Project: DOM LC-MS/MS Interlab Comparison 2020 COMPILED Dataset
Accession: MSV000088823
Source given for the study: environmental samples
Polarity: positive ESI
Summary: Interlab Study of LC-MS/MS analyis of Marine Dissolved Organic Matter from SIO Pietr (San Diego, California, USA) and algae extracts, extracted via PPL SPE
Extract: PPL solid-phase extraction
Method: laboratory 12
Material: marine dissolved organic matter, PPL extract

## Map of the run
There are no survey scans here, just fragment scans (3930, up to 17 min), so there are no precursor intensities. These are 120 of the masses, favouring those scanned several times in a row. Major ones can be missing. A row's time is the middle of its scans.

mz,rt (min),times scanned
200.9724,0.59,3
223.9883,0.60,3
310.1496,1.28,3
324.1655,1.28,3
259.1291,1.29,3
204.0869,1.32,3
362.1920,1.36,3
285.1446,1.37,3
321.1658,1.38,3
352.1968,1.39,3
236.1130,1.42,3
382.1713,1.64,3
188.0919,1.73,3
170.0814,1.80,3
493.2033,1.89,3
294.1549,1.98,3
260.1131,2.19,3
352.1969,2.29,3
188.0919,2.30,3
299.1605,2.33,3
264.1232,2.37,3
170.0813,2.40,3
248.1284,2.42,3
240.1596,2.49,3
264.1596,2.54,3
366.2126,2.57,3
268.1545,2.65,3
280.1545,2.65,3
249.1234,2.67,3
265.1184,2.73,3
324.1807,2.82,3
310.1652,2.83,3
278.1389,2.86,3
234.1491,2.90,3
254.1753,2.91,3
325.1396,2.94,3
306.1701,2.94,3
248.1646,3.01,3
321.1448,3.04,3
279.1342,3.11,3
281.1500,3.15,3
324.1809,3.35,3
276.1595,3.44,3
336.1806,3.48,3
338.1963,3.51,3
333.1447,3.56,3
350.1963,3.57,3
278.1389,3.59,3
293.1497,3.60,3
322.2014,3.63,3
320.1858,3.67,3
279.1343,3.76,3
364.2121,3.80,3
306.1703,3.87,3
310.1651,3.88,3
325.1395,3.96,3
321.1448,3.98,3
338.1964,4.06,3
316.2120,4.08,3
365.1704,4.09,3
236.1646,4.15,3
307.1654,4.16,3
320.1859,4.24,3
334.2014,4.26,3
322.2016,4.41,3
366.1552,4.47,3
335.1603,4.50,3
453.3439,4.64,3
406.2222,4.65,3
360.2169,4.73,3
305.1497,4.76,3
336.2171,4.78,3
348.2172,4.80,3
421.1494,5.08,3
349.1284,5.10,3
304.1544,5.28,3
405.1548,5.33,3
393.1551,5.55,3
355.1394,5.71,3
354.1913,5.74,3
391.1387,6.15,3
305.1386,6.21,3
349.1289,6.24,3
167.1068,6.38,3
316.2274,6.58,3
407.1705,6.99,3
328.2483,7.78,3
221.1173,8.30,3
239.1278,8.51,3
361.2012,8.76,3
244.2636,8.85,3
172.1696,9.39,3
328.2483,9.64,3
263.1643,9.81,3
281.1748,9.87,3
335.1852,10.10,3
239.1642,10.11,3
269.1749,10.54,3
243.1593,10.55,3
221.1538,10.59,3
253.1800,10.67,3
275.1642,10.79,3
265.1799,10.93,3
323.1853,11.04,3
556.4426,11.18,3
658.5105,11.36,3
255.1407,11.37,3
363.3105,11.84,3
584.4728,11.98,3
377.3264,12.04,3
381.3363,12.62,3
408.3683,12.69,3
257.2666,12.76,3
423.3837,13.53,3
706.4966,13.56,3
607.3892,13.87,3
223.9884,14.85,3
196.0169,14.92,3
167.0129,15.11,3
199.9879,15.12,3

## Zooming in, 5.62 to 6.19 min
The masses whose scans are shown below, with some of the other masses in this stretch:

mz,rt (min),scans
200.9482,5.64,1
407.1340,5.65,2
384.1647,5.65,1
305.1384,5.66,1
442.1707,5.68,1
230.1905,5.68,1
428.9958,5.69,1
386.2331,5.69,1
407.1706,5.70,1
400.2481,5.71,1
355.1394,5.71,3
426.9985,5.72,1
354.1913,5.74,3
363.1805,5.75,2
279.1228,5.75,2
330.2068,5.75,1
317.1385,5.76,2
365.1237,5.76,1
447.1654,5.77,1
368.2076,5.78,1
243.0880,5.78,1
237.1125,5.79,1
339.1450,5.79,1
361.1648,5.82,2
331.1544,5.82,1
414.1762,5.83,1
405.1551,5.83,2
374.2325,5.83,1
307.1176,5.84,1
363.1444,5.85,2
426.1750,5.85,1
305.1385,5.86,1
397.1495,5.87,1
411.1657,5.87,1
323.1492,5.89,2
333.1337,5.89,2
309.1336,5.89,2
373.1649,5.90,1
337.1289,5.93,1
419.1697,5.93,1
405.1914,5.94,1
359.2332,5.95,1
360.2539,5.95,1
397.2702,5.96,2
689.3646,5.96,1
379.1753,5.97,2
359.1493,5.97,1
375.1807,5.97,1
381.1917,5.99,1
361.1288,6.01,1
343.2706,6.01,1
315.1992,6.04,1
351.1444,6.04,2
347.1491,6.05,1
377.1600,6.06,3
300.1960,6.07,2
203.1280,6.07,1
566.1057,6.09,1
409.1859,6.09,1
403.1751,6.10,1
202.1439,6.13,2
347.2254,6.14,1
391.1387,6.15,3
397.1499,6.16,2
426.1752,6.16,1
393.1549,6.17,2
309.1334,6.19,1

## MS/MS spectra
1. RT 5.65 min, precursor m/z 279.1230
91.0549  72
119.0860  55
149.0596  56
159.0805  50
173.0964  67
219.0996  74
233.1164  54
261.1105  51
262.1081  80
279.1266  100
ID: C15H19O5+; most likely C15H18O5 as [M+H]+. No structure assigned.
Peaks: 91.0549: C7H7+ | 119.0860: C9H11+ | 149.0596: C9H9O2+ | 159.0805: C11H11O+ | 173.0964: C12H13O+ | 279.1266: C15H19O5+ precursor

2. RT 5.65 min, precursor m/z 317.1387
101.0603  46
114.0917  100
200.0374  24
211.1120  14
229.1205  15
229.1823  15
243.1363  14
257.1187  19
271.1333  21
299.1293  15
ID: The ion is C18H21O5+.
Peaks: 101.0603: C5H9O2+ | 211.1120: C15H15O+ | 257.1187: C16H17O3+ (loss of C2H4O2) | 271.1333: C17H19O3+ (loss of CH2O2) | 299.1293: C18H19O4+ (loss of H2O)

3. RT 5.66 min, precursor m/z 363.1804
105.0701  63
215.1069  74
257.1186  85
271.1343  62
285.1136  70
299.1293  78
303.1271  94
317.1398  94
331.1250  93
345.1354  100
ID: C20H27O6+; most likely C20H26O6 as [M+H]+. No structure assigned.
Peaks: 105.0701: C8H9+ | 215.1069: C14H15O2+ | 257.1186: C16H17O3+ | 271.1343: C17H19O3+ (loss of C3H8O3) | 285.1136: C17H17O4+ | 299.1293: C18H19O4+ | 317.1398: C18H21O5+ (loss of C2H6O)

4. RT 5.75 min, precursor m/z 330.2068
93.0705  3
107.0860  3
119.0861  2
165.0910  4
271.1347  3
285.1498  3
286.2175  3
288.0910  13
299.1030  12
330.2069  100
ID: Best ion formula, uncertain: C20H28NO3+.
Peaks: 93.0705: C7H9+ | 107.0860: C8H11+ | 119.0861: C9H11+ | 165.0910: C10H13O2+ | 271.1347: C17H19O3+ (loss of C3H9N) | 285.1498: C18H21O3+ (loss of C2H7N) | 286.2175: C19H28NO+ (loss of CO2) | 330.2069: C20H28NO3+ precursor

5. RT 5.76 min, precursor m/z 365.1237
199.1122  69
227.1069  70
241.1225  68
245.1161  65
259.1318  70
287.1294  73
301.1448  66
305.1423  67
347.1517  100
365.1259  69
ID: Probably not a sample metabolite as such: calcium adduct ion, CaC13H24N3O5Na+.

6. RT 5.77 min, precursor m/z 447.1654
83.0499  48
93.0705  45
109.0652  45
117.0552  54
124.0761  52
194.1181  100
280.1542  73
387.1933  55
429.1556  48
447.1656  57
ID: C23H27O9+; most likely C23H26O9 as [M+H]+. No structure assigned.
Peaks: 83.0499: C5H7O+ | 93.0705: C7H9+ | 109.0652: C7H9O+ | 117.0552: C5H9O3+ | 429.1556: C23H25O8+ (loss of H2O) | 447.1656: C23H27O9+ precursor

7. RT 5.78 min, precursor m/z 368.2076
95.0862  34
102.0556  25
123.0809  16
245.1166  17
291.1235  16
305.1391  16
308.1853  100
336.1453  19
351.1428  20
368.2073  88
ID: C19H30NO6+; most likely C19H29NO6 as [M+H]+. No structure assigned. A better scan would help confirm this.
Peaks: 95.0862: C7H11+ | 102.0556: C4H8NO2+ | 291.1235: C16H19O5+ | 305.1391: C17H21O5+ | 368.2073: C19H30NO6+ precursor

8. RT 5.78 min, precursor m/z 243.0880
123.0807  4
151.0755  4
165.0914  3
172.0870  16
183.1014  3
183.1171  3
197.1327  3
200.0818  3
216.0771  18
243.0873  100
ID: Tentatively lumichrome, Cc1cc2nc3[nH]c(=O)[nH]c(=O)c3nc2cc1C (C12H10N4O2, [M+H]+). Class: Pteridines and derivatives.
Peaks: 172.0870: C10H10N3+ (loss of C2HNO2) | 200.0818: C11H10N3O+ (loss of HNCO) | 216.0771: C11H10N3O2+ (loss of HCN) | 243.0873: C12H11N4O2+ precursor
Ranked candidates for C12H10N4O2 [M+H]+: lumichrome, Cc1cc2nc3[nH]c(=O)[nH]c(=O)c3nc2cc1C (0.62) | 7,9-dimethyl-1H-benzo[g]pteridine-2,4-dione, Cc1cc(C)c2nc3[nH]c(=O)[nH]c(=O)c3nc2c1 (0.05) | none of these (0.33)

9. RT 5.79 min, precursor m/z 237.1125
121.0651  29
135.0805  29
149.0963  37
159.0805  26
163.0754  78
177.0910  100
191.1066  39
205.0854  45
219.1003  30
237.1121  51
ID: The ion is C13H17O4+.
Peaks: 121.0651: C8H9O+ | 135.0805: C9H11O+ | 149.0963: C10H13O+ (loss of C3H4O3) | 159.0805: C11H11O+ (loss of C2H6O3) | 163.0754: C10H11O2+ (loss of C3H6O2) | 177.0910: C11H13O2+ (loss of C2H4O2) | 191.1066: C12H15O2+ (loss of CH2O2) | 237.1121: C13H17O4+ precursor

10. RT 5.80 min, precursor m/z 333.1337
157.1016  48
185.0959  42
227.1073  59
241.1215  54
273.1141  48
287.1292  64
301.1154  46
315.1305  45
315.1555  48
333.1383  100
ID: C18H21O6+; most likely C18H20O6 as [M+H]+. No structure assigned.
Peaks: 157.1016: C12H13+ | 185.0959: C13H13O+ | 227.1073: C15H15O2+ | 287.1292: C17H19O4+ (loss of CH2O2) | 333.1383: C18H21O6+ precursor

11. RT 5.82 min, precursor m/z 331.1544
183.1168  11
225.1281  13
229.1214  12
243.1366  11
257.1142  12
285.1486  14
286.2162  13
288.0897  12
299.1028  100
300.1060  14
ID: The ion is C19H23O5+. A better scan would help confirm this.

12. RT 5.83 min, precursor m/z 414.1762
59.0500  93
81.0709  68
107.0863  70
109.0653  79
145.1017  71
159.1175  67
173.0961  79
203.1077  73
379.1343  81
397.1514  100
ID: Best ion formula, uncertain: C19H28NO9+.
Peaks: 59.0500: C3H7O+ | 81.0709: C6H9+ | 107.0863: C8H11+ | 109.0653: C7H9O+ | 145.1017: C11H13+ | 159.1175: C12H15+ | 173.0961: C12H13O+ | 203.1077: C13H15O2+ | 397.1514: C19H25O9+ (loss of NH3)

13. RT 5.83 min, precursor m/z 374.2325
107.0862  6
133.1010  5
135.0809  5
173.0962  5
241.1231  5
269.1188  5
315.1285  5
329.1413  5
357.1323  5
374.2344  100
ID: C22H32NO4+; most likely C22H28O4 as [M+NH4]+. No structure assigned.
Peaks: 107.0862: C8H11+ | 135.0809: C9H11O+ | 173.0962: C12H13O+ | 241.1231: C16H17O2+ | 374.2344: C22H32NO4+ precursor

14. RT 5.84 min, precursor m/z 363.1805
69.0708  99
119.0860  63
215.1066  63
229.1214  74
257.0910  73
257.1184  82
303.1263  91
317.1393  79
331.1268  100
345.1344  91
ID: C20H27O6+; most likely C20H26O6 as [M+H]+. No structure assigned.
Peaks: 69.0708: C5H9+ | 119.0860: C9H11+ | 215.1066: C14H15O2+ | 257.1184: C16H17O3+ | 317.1393: C18H21O5+ (loss of C2H6O)

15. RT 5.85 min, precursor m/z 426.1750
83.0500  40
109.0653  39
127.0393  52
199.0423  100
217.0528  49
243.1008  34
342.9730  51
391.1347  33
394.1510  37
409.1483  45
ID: Best ion formula, uncertain: C20H28NO9+. A better scan would help confirm this.
Peaks: 83.0500: C5H7O+ | 109.0653: C7H9O+ | 127.0393: C6H7O3+ | 394.1510: C19H24NO8+ (loss of CH4O)

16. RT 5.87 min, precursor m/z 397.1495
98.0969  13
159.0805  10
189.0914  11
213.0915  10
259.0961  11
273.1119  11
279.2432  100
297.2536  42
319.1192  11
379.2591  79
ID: C19H25O9+; most likely C19H24O9 as [M+H]+. No structure assigned.

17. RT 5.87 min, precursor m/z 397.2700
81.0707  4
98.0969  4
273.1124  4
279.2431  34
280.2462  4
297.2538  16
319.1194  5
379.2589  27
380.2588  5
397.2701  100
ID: Best ion formula, uncertain: C21H37N2O5+.
Peaks: 81.0707: C6H9+ | 98.0969: C6H12N+ | 279.2431: C17H31N2O+ | 297.2538: C17H33N2O2+ | 397.2701: C21H37N2O5+ precursor

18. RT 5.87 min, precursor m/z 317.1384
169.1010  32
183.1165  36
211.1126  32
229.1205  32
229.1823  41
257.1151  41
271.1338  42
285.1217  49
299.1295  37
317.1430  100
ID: C18H21O5+; most likely C18H20O5 as [M+H]+. No structure assigned.
Peaks: 169.1010: C13H13+ | 183.1165: C14H15+ | 211.1126: C15H15O+ | 271.1338: C17H19O3+ (loss of CH2O2) | 299.1295: C18H19O4+ (loss of H2O) | 317.1430: C18H21O5+ precursor

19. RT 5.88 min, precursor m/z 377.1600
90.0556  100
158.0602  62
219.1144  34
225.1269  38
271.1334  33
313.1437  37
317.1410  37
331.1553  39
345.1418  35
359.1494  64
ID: Neutral losses: H2O to 359.1494, CH2O2 to 331.1553, CH2O2 + H2O to 313.1437. Low-mass fragments fit 158.0602 C10H8NO+, 90.0556 C3H8NO2+.

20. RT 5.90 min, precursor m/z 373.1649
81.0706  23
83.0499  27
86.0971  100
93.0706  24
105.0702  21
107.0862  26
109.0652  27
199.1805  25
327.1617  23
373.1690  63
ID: Low-mass fragments fit 109.0652 C7H9O+, 107.0862 C8H11+, 105.0702 C8H9+, 93.0706 C7H9+, 86.0971 C5H12N+, 83.0499 C5H7O+, 81.0706 C6H9+.

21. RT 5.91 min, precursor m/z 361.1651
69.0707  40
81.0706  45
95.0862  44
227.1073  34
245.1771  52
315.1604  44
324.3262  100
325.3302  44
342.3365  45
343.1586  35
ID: C20H25O6+; most likely C20H24O6 as [M+H]+. No structure assigned.
Peaks: 69.0707: C5H9+ | 81.0706: C6H9+ | 95.0862: C7H11+ | 227.1073: C15H15O2+ | 315.1604: C19H23O4+ (loss of CH2O2)
Ranked candidates for C20H24O6 [M+H]+: Triptolide, CC(C)C12OC1C1OC13C1(C)CCC4=C(COC4=O)C1CC1OC13C2O (0.06) | CC(C)C12OC1C13OC1CC1C4=C(CCC1(C)C31OC1C2O)C(=O)OC4 (0.05) | none of these (0.89)

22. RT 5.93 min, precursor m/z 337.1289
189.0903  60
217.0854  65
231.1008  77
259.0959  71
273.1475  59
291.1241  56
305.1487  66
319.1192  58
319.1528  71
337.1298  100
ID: The ion is C17H21O7+. A better scan would help confirm this.
Peaks: 291.1241: C16H19O5+ (loss of CH2O2) | 319.1192: C17H19O6+ (loss of H2O) | 337.1298: C17H21O7+ precursor

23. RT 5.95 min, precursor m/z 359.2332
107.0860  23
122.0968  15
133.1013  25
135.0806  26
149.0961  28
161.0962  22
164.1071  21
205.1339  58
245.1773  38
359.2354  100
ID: Best ion formula, uncertain: C21H31N2O3+.
Peaks: 107.0860: C8H11+ | 122.0968: C8H12N+ | 135.0806: C9H11O+ | 149.0961: C10H13O+ | 161.0962: C11H13O+ | 164.1071: C10H14NO+ | 205.1339: C12H17N2O+ | 245.1773: C16H23NO+• | 359.2354: C21H31N2O3+ precursor

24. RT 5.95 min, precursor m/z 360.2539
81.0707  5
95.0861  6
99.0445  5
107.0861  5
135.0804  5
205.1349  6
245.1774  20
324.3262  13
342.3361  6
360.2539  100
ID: Best ion formula, uncertain: C22H34NO3+.
Peaks: 81.0707: C6H9+ | 95.0861: C7H11+ | 99.0445: C5H7O2+ | 107.0861: C8H11+ | 135.0804: C9H11O+ | 245.1774: C16H23NO+• | 360.2539: C22H34NO3+ precursor

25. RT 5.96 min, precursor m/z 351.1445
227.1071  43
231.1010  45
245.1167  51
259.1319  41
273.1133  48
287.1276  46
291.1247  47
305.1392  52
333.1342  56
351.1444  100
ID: C18H23O7+; most likely C18H22O7 as [M+H]+. No structure assigned.
Peaks: 227.1071: C15H15O2+ | 273.1133: C16H17O4+ (loss of C2H6O3) | 291.1247: C16H19O5+ (loss of C2H4O2) | 305.1392: C17H21O5+ (loss of CH2O2) | 333.1342: C18H21O6+ (loss of H2O) | 351.1444: C18H23O7+ precursor

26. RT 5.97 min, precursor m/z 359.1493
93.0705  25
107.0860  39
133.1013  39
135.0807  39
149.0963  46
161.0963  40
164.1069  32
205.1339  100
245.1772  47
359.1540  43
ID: C20H23O6+; most likely C20H22O6 as [M+H]+. No structure assigned.
Peaks: 93.0705: C7H9+ | 107.0860: C8H11+ | 135.0807: C9H11O+ | 149.0963: C10H13O+ | 161.0963: C11H13O+ | 359.1540: C20H23O6+ precursor

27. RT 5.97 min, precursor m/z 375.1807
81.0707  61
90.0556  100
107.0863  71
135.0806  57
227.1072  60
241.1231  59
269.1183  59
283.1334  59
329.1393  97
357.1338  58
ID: C21H27O6+; most likely C21H26O6 as [M+H]+. No structure assigned.
Peaks: 81.0707: C6H9+ | 107.0863: C8H11+ | 135.0806: C9H11O+ | 227.1072: C15H15O2+ | 241.1231: C16H17O2+ | 269.1183: C17H17O3+ | 283.1334: C18H19O3+ (loss of C3H8O3) | 329.1393: C19H21O5+ (loss of C2H6O)

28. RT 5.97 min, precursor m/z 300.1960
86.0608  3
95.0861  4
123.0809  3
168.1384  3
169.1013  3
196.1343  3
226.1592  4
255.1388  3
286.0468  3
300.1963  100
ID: C19H26NO2+; most likely C19H25NO2 as [M+H]+. No structure assigned.
Peaks: 86.0608: C4H8NO+ | 95.0861: C7H11+ | 168.1384: C10H18NO+ | 169.1013: C13H13+ | 196.1343: C11H18NO2+ | 226.1592: C16H20N+ (loss of C3H6O2) | 255.1388: C17H19O2+ (loss of C2H7N) | 300.1963: C19H26NO2+ precursor

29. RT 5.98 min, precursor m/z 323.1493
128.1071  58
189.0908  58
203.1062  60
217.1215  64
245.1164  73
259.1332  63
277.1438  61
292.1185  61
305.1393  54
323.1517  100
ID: C17H23O6+; most likely C17H22O6 as [M+H]+. No structure assigned.
Peaks: 189.0908: C12H13O2+ | 259.1332: C16H19O3+ (loss of CH2O2 + H2O) | 277.1438: C16H21O4+ (loss of CH2O2) | 305.1393: C17H21O5+ (loss of H2O) | 323.1517: C17H23O6+ precursor

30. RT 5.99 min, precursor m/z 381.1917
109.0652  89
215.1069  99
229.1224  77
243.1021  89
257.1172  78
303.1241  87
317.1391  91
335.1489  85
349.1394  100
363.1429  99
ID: Reads as metal adduct ion.

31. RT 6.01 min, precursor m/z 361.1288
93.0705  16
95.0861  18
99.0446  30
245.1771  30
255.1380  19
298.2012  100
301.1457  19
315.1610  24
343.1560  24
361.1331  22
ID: Best ion formula, uncertain: C19H21O7+.

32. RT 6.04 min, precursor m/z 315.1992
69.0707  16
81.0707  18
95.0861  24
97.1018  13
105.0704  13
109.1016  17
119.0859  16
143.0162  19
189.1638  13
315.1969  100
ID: Low-mass fragments fit 109.1016 C8H13+, 105.0704 C8H9+, 97.1018 C7H13+, 95.0861 C7H11+, 81.0707 C6H9+.

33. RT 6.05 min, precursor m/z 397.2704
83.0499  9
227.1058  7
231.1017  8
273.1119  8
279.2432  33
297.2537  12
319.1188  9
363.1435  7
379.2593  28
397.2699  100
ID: Best ion formula, uncertain: C21H37N2O5+. A better scan would help confirm this.
Peaks: 83.0499: C5H7O+ | 279.2432: C17H31N2O+ | 297.2537: C17H33N2O2+ | 379.2593: C21H35N2O4+ (loss of H2O) | 397.2699: C21H37N2O5+ precursor

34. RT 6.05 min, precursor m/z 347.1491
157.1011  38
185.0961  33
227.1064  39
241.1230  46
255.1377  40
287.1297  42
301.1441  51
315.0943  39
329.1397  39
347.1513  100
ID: C19H23O6+; most likely C19H22O6 as [M+H]+. No structure assigned.
Peaks: 157.1011: C12H13+ | 185.0961: C13H13O+ | 241.1230: C16H17O2+ | 287.1297: C17H19O4+ (loss of C2H4O2) | 301.1441: C18H21O4+ (loss of CH2O2) | 329.1397: C19H21O5+ (loss of H2O) | 347.1513: C19H23O6+ precursor

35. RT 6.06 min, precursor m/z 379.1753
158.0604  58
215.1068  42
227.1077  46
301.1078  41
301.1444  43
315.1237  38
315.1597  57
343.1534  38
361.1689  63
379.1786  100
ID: C20H27O7+; most likely C20H26O7 as [M+H]+. No structure assigned.
Peaks: 215.1068: C14H15O2+ | 227.1077: C15H15O2+ | 301.1078: C17H17O5+ | 301.1444: C18H21O4+ (loss of C2H6O3) | 315.1237: C18H19O5+ | 315.1597: C19H23O4+ (loss of CH2O2 + H2O) | 379.1786: C20H27O7+ precursor

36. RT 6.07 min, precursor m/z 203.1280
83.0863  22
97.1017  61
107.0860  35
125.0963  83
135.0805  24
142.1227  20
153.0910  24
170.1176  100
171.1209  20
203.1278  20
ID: The ion is C10H19O4+.
Peaks: 83.0863: C6H11+ | 97.1017: C7H13+ | 107.0860: C8H11+ | 125.0963: C8H13O+ (loss of C2H6O3) | 135.0805: C9H11O+ | 153.0910: C9H13O2+ | 203.1278: C10H19O4+ precursor

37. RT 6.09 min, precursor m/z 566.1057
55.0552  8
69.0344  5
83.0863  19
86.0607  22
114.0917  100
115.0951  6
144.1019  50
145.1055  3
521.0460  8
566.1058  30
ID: Low-mass fragments fit 114.0917 C6H12NO+, 86.0607 C4H8NO+, 83.0863 C6H11+.

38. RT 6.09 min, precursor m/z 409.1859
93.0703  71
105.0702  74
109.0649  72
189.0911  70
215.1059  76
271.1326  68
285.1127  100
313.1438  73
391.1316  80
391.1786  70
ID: C21H29O8+; most likely C21H28O8 as [M+H]+. No structure assigned.
Peaks: 93.0703: C7H9+ | 105.0702: C8H9+ | 109.0649: C7H9O+ | 189.0911: C12H13O2+ | 313.1438: C19H21O4+

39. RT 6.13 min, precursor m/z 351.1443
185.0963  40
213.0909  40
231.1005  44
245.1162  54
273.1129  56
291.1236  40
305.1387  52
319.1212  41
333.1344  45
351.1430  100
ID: C18H23O7+; most likely C18H22O7 as [M+H]+. No structure assigned.
Peaks: 185.0963: C13H13O+ | 213.0909: C14H13O2+ | 273.1129: C16H17O4+ (loss of C2H6O3) | 291.1236: C16H19O5+ (loss of C2H4O2) | 305.1387: C17H21O5+ (loss of CH2O2) | 333.1344: C18H21O6+ (loss of H2O) | 351.1430: C18H23O7+ precursor

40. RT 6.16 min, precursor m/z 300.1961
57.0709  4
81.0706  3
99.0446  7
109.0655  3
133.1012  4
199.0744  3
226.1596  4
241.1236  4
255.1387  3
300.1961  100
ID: Best ion formula, uncertain: C19H26NO2+.
Peaks: 57.0709: C4H9+ | 81.0706: C6H9+ | 99.0446: C5H7O2+ | 109.0655: C7H9O+ | 226.1596: C16H20N+ (loss of C3H6O2) | 241.1236: C16H17O2+ (loss of C3H9N) | 255.1387: C17H19O2+ (loss of C2H7N) | 300.1961: C19H26NO2+ precursor

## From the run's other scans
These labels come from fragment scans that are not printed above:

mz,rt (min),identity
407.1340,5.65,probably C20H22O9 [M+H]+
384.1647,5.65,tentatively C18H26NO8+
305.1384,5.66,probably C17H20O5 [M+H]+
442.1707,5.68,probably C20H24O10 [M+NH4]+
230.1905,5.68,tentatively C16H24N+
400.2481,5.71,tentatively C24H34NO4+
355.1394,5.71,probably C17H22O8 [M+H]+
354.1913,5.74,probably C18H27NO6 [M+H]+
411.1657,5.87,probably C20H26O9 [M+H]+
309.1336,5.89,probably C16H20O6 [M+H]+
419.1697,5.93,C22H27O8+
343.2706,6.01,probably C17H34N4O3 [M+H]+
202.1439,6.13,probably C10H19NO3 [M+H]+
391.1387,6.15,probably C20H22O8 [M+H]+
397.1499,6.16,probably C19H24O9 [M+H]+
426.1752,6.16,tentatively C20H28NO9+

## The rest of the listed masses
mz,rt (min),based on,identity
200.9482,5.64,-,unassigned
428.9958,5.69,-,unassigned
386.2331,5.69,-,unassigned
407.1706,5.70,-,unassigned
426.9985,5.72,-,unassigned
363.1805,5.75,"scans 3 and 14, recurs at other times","probably C20H26O6 [M+H]+ (perhaps background, or a peak's tail)"
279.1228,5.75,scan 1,probably C15H18O5 [M+H]+
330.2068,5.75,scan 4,tentatively C20H28NO3+
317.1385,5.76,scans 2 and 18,probably C18H20O5 [M+H]+
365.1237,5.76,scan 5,probably a calcium adduct ion
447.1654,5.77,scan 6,probably C23H26O9 [M+H]+
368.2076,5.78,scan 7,probably C19H29NO6 [M+H]+
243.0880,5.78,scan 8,"tentatively lumichrome, C12H10N4O2 [M+H]+"
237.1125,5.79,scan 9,C13H17O4+
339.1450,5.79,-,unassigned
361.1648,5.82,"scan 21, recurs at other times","probably C20H24O6 [M+H]+ (perhaps background, or a peak's tail)"
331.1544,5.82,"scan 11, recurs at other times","probably C19H23O5+ (perhaps background, or a peak's tail)"
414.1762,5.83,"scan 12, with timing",probably [M+NH4]+ of the molecule that gives 397.1495 (C19H24O9)
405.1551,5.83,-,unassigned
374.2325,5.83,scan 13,probably C22H28O4 [M+NH4]+
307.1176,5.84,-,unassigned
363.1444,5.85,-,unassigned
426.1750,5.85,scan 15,tentatively C20H28NO9+
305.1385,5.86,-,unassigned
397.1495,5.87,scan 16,probably C19H24O9 [M+H]+
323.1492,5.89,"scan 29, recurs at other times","probably C17H22O6 [M+H]+ (perhaps background, or a peak's tail)"
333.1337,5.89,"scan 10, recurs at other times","probably C18H20O6 [M+H]+ (perhaps background, or a peak's tail)"
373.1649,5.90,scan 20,unassigned
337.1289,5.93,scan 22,probably C17H21O7+
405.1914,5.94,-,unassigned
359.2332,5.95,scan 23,tentatively C21H31N2O3+
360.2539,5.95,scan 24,tentatively C22H34NO3+
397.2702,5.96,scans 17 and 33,tentatively C21H37N2O5+
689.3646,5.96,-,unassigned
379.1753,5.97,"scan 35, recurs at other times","probably C20H26O7 [M+H]+ (perhaps background, or a peak's tail)"
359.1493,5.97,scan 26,probably C20H22O6 [M+H]+
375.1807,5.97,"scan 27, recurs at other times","probably C21H26O6 [M+H]+ (perhaps background, or a peak's tail)"
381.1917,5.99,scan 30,probably a metal adduct ion
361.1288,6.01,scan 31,tentatively C19H21O7+
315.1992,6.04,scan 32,unassigned
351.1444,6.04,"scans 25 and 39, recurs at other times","probably C18H22O7 [M+H]+ (perhaps background, or a peak's tail)"
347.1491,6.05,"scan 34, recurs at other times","probably C19H22O6 [M+H]+ (perhaps background, or a peak's tail)"
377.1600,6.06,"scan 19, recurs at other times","unassigned (perhaps background, or a peak's tail)"
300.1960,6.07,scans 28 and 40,probably C19H25NO2 [M+H]+
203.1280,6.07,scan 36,C10H19O4+
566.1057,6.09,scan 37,unassigned
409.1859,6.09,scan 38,probably C21H28O8 [M+H]+
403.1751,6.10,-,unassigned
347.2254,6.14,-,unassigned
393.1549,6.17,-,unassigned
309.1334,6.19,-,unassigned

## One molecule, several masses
- At 5.87 min, 2 masses probably come from one molecule, C19H24O9: 397.1495 [M+H]+ and 414.1762 [M+NH4]+.